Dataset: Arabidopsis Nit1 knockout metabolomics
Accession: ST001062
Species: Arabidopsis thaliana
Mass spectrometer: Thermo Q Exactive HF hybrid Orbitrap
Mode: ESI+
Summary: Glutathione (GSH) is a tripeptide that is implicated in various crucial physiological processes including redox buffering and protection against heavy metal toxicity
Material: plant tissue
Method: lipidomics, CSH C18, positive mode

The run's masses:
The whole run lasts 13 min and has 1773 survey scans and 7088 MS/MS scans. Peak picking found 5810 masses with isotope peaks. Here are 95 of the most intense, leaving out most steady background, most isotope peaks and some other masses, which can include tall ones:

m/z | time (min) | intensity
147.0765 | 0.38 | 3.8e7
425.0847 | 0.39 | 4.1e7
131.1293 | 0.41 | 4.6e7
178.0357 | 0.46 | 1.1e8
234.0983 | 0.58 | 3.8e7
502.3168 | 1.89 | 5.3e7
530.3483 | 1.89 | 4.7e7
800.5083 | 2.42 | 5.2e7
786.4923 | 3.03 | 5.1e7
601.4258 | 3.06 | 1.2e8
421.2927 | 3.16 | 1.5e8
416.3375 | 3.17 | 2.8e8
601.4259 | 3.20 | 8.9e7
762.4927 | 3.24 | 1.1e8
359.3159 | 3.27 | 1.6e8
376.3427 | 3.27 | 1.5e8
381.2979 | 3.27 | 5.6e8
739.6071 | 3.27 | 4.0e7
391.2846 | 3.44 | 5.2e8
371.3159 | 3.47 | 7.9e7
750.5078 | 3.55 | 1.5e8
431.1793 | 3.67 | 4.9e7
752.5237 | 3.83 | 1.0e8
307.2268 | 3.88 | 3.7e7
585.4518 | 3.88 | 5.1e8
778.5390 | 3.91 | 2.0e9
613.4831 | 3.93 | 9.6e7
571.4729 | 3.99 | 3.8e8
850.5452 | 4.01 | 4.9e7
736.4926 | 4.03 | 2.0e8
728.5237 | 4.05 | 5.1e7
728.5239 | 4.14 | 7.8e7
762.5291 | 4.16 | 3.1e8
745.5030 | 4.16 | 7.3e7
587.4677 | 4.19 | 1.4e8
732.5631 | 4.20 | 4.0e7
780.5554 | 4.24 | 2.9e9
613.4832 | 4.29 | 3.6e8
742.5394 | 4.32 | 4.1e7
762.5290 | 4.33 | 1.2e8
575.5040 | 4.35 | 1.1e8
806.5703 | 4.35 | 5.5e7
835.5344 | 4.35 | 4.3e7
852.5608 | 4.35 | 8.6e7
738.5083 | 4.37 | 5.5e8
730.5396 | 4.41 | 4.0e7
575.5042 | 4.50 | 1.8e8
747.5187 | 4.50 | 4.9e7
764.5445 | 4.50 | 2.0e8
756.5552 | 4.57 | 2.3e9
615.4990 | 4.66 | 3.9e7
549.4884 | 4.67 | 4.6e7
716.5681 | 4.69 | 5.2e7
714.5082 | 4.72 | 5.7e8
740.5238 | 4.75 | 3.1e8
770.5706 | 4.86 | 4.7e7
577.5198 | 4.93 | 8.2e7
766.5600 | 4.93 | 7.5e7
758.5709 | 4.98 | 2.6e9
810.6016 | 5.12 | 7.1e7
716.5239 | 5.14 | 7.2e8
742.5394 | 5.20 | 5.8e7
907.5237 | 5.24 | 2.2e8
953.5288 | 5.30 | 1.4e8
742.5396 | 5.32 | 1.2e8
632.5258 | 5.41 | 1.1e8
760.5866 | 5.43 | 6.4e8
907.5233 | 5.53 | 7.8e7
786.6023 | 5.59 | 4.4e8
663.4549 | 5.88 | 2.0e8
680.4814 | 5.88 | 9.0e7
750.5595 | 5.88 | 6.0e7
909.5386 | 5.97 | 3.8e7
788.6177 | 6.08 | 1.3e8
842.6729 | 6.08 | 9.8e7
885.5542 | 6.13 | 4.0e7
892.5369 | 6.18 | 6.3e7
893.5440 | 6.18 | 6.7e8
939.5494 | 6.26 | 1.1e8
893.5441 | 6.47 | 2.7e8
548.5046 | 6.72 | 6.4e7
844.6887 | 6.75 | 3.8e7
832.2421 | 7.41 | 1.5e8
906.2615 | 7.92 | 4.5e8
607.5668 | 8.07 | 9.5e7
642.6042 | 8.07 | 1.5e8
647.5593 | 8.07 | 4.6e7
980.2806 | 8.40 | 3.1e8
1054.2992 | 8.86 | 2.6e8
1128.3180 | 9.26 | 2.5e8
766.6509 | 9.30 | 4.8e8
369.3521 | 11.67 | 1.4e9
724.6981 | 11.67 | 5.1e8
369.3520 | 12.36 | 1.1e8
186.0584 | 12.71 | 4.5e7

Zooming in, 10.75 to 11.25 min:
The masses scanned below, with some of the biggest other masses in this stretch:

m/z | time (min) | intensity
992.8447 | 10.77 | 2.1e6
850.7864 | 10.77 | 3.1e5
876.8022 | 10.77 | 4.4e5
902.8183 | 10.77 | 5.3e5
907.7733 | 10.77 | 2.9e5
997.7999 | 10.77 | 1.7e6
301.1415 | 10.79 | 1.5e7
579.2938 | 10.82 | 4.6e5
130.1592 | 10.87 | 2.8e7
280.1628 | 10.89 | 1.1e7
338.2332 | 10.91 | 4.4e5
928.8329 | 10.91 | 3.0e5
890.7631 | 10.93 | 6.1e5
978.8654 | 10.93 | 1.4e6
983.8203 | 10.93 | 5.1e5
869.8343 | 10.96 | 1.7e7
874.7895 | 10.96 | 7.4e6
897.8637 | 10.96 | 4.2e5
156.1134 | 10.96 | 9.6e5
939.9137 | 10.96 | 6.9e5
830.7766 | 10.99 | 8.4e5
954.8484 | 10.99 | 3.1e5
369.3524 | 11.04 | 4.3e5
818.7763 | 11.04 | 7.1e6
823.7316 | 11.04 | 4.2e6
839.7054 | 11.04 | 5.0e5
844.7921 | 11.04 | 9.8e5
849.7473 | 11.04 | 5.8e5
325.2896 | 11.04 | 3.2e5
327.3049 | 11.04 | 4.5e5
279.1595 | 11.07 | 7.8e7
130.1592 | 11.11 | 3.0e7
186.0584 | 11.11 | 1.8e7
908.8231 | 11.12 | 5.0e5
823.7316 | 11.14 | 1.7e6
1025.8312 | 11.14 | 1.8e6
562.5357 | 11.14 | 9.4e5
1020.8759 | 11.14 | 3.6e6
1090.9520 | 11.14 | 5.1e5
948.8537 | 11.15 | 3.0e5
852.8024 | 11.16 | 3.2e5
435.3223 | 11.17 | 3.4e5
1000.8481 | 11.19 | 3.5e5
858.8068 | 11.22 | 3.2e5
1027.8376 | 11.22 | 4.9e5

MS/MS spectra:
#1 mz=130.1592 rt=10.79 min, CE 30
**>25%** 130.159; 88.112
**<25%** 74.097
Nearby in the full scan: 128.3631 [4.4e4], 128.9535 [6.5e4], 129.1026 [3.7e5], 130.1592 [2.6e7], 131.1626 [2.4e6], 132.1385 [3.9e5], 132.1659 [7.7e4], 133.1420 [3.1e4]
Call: Ion formula C8H20N+; adduct and structure open. Confidence 1.00. Likely class: Organonitrogen compounds.
Annotated peaks: 130.159 C8H20N+ precursor; 88.112 C5H14N+; 74.097 C4H12N+

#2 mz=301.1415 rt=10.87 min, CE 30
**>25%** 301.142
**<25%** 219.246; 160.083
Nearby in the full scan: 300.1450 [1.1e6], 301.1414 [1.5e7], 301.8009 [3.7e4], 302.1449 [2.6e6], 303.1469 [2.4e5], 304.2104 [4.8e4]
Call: Tentative composition C16H22NaO4+. A better scan would help confirm this.

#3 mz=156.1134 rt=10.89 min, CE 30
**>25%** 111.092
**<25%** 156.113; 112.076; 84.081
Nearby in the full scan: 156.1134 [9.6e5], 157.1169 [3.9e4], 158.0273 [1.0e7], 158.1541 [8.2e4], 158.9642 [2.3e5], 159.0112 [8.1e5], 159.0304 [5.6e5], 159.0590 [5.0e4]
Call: Likely formula C7H13N3O ([M+H]+, ion C7H14N3O+). Confidence 0.71. Likely class: Carboxylic acids and derivatives.
Annotated peaks: 156.113 C7H14N3O+ precursor; 112.076 C6H10NO+; 111.092 C6H11N2+; 84.081 C5H10N+

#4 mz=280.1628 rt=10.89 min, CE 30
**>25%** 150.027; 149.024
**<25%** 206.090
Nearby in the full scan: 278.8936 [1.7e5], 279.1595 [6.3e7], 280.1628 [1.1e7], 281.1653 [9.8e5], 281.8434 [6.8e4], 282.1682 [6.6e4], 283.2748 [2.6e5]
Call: Ion formula C16H23O4+; adduct and structure open. The selected precursor is its M+1 isotope peak.

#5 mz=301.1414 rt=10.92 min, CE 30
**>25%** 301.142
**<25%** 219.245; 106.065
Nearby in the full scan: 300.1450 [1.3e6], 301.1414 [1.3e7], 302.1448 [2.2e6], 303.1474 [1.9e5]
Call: Tentative composition C16H22NaO4+. A better scan would help confirm this.

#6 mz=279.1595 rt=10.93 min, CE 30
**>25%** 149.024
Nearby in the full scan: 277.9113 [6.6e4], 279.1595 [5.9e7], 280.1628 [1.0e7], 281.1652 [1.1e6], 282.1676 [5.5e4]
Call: Tentatively Dibutyl phthalate, CCCCOC(=O)c1ccccc1C(=O)OCCCC or a related isomer (C16H22O4, [M+H]+). Confidence 0.61. Likely class: Benzene and substituted derivatives.
Ranked candidates for C16H22O4 [M+H]+: 47% Dibutyl phthalate, CCCCOC(=O)c1ccccc1C(=O)OCCCC; 6% Diisobutyl phthalate, CC(C)COC(=O)c1ccccc1C(=O)OCC(C)C; 5% Octyl hydrogen phthalate, CCCCCCCCOC(=O)c1ccccc1C(=O)O; 42% none of these
Annotated peaks: 149.024 C8H5O3+

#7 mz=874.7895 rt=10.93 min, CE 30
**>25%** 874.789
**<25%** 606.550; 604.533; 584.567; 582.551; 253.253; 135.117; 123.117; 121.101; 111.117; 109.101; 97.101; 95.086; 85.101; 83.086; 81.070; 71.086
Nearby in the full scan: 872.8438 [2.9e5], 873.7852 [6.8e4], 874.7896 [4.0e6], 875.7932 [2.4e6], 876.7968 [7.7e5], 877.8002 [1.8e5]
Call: By mass alone: 135.117 C10H15+, 123.117 C9H15+, 121.101 C9H13+, 111.117 C8H15+, 109.101 C8H13+, 97.101 C7H13+, 95.086 C7H11+, 85.101 C6H13+, 83.086 C6H11+, 81.070 C6H9+, 71.086 C5H11+.

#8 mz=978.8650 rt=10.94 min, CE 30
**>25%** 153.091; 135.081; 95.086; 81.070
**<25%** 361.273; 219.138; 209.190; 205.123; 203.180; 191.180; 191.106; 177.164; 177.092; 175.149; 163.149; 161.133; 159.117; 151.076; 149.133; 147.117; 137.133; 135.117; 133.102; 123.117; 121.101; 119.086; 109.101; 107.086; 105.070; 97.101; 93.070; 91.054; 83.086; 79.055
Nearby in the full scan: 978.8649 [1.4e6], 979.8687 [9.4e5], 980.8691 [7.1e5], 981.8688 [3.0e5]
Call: By mass alone: 163.149 C12H19+, 153.091 C9H13O2+, 151.076 C9H11O2+, 149.133 C11H17+, 135.117 C10H15+, 135.081 C9H11O+, 123.117 C9H15+, 121.101 C9H13+, 109.101 C8H13+, 107.086 C8H11+, 95.086 C7H11+, 93.070 C7H9+, 81.070 C6H9+, 79.055 C6H7+.

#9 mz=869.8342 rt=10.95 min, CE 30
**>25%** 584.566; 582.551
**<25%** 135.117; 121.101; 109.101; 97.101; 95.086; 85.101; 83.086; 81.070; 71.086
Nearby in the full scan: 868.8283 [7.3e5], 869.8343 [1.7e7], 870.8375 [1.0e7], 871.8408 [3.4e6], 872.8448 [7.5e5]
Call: By mass alone: 109.101 C8H13+, 97.101 C7H13+, 95.086 C7H11+, 85.101 C6H13+, 83.086 C6H11+, 81.070 C6H9+, 71.086 C5H11+.

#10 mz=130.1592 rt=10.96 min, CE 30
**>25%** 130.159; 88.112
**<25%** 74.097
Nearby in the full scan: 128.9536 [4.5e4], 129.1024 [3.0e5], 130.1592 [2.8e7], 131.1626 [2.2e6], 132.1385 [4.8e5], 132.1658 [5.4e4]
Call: Ion formula C8H20N+; adduct and structure open. Confidence 1.00. Likely class: Organonitrogen compounds.
Annotated peaks: 130.159 C8H20N+ precursor; 88.112 C5H14N+; 74.097 C4H12N+

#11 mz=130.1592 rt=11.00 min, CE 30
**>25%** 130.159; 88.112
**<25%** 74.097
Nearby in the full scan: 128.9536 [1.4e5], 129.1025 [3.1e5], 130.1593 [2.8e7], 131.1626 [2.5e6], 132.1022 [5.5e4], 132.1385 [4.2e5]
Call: Ion formula C8H20N+; adduct and structure open. Confidence 1.00. Likely class: Organonitrogen compounds.
Annotated peaks: 130.159 C8H20N+ precursor; 88.112 C5H14N+; 74.097 C4H12N+

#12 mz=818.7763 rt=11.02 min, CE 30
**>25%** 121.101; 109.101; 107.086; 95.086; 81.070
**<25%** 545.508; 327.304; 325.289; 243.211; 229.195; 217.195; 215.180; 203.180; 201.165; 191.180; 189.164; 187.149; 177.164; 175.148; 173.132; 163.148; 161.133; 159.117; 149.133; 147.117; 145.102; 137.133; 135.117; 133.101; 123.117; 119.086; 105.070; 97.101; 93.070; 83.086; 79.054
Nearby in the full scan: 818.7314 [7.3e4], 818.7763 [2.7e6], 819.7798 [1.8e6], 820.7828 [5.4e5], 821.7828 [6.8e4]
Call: By mass alone: 173.132 C13H17+, 163.148 C12H19+, 161.133 C12H17+, 159.117 C12H15+, 149.133 C11H17+, 147.117 C11H15+, 145.102 C11H13+, 137.133 C10H17+, 135.117 C10H15+, 133.101 C10H13+, 123.117 C9H15+, 121.101 C9H13+, 119.086 C9H11+, 109.101 C8H13+, 107.086 C8H11+, 105.070 C8H9+, 97.101 C7H13+, 95.086 C7H11+, 93.070 C7H9+, 83.086 C6H11+, 81.070 C6H9+, 79.054 C6H7+.

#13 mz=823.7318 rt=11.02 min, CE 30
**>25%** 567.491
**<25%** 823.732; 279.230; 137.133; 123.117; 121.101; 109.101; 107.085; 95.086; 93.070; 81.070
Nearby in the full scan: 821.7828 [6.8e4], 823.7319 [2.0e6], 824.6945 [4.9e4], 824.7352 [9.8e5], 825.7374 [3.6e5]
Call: By mass alone: 121.101 C9H13+, 109.101 C8H13+, 107.085 C8H11+, 95.086 C7H11+, 81.070 C6H9+.

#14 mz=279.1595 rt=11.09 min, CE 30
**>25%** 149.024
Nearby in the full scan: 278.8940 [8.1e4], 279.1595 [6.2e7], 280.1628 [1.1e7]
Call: Tentatively Dibutyl phthalate, CCCCOC(=O)c1ccccc1C(=O)OCCCC or a related isomer (C16H22O4, [M+H]+). Confidence 0.56. Likely class: Benzene and substituted derivatives.
Ranked candidates for C16H22O4 [M+H]+: 47% Dibutyl phthalate, CCCCOC(=O)c1ccccc1C(=O)OCCCC; 6% Diisobutyl phthalate, CC(C)COC(=O)c1ccccc1C(=O)OCC(C)C; 5% Octyl hydrogen phthalate, CCCCCCCCOC(=O)c1ccccc1C(=O)O; 42% none of these
Annotated peaks: 149.024 C8H5O3+

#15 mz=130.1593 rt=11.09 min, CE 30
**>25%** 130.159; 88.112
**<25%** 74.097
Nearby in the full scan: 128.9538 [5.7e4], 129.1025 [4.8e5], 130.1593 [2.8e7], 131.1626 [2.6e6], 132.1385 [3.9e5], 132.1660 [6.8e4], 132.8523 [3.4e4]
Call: Ion formula C8H20N+; adduct and structure open. Confidence 1.00. Likely class: Organonitrogen compounds.
Annotated peaks: 130.159 C8H20N+ precursor; 88.112 C5H14N+; 74.097 C4H12N+

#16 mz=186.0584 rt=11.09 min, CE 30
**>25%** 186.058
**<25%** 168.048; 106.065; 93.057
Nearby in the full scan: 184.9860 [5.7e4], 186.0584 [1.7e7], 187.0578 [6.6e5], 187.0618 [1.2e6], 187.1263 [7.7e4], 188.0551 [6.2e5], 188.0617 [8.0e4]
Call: Tentative composition C8H12NO2S+. The call may need more than this one scan. Confidence 0.82.
Annotated peaks: 186.058 C8H12NO2S+ precursor; 168.048 C8H10NOS+; 106.065 C7H8N+; 93.057 C6H7N+•

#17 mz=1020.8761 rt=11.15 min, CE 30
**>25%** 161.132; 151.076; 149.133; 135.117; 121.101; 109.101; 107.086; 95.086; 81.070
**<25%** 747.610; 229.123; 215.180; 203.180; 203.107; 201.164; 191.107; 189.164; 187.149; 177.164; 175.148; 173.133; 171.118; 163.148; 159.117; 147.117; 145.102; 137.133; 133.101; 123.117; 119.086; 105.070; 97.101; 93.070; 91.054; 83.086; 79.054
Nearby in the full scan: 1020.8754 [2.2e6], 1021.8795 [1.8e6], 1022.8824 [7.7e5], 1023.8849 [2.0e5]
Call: By mass alone: 173.133 C13H17+, 163.148 C12H19+, 161.132 C12H17+, 159.117 C12H15+, 151.076 C9H11O2+, 149.133 C11H17+, 147.117 C11H15+, 145.102 C11H13+, 137.133 C10H17+, 135.117 C10H15+, 133.101 C10H13+, 123.117 C9H15+, 121.101 C9H13+, 119.086 C9H11+, 109.101 C8H13+, 107.086 C8H11+, 105.070 C8H9+, 97.101 C7H13+, 95.086 C7H11+, 93.070 C7H9+, 91.054 C7H7+, 83.086 C6H11+, 81.070 C6H9+, 79.054 C6H7+.

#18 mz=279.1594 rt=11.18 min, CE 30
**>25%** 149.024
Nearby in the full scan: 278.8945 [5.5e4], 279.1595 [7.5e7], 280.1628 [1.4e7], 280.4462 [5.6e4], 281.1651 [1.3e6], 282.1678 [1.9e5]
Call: Tentatively Dibutyl phthalate, CCCCOC(=O)c1ccccc1C(=O)OCCCC or a related isomer (C16H22O4, [M+H]+). Confidence 0.61. Likely class: Benzene and substituted derivatives.
Ranked candidates for C16H22O4 [M+H]+: 47% Dibutyl phthalate, CCCCOC(=O)c1ccccc1C(=O)OCCCC; 6% Diisobutyl phthalate, CC(C)COC(=O)c1ccccc1C(=O)OCC(C)C; 5% Octyl hydrogen phthalate, CCCCCCCCOC(=O)c1ccccc1C(=O)O; 42% none of these
Annotated peaks: 149.024 C8H5O3+

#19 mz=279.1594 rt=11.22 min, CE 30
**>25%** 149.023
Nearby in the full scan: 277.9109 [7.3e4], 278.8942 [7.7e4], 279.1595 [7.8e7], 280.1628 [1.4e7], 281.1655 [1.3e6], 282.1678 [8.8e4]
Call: Tentatively Dibutyl phthalate, CCCCOC(=O)c1ccccc1C(=O)OCCCC or a related isomer (C16H22O4, [M+H]+). Confidence 0.61. Likely class: Benzene and substituted derivatives.
Ranked candidates for C16H22O4 [M+H]+: 48% Dibutyl phthalate, CCCCOC(=O)c1ccccc1C(=O)OCCCC; 7% Diisobutyl phthalate, CC(C)COC(=O)c1ccccc1C(=O)OCC(C)C; 5% Octyl hydrogen phthalate, CCCCCCCCOC(=O)c1ccccc1C(=O)O; 40% none of these
Annotated peaks: 149.023 C8H5O3+

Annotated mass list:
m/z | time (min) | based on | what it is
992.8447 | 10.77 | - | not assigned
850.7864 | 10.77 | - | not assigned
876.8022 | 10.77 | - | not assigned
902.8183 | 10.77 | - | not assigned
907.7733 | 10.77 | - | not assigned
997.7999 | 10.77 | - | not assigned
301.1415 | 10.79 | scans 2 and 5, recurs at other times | tentatively C16H22NaO4+ (perhaps background, or a peak's tail)
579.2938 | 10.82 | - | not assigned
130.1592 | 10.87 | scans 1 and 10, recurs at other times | C8H20N+ (perhaps background, or a peak's tail)
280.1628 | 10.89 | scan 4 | perhaps an isotope peak of C16H23O4+
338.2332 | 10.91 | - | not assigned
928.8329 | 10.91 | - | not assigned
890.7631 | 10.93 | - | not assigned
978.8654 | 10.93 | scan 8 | not assigned
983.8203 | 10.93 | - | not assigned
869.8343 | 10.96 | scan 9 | not assigned
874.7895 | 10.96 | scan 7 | not assigned
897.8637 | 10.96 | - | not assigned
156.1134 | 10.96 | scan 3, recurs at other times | probably C7H13N3O [M+H]+ (perhaps background, or a peak's tail)
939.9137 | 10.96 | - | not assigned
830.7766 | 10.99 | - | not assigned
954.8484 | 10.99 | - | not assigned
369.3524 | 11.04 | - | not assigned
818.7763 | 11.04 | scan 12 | not assigned
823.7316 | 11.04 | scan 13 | not assigned
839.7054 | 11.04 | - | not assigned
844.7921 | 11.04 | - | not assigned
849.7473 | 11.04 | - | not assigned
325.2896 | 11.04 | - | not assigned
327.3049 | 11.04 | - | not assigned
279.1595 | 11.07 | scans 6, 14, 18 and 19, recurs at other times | tentatively Dibutyl phthalate or an isomer, C16H22O4 [M+H]+, usually a lab contaminant (perhaps background, or a peak's tail)
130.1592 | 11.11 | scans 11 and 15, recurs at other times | C8H20N+ (perhaps background, or a peak's tail)
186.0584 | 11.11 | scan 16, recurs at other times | tentatively C8H12NO2S+ (perhaps background, or a peak's tail)
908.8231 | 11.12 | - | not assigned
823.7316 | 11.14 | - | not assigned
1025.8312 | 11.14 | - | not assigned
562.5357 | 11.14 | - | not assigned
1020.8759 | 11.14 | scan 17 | not assigned
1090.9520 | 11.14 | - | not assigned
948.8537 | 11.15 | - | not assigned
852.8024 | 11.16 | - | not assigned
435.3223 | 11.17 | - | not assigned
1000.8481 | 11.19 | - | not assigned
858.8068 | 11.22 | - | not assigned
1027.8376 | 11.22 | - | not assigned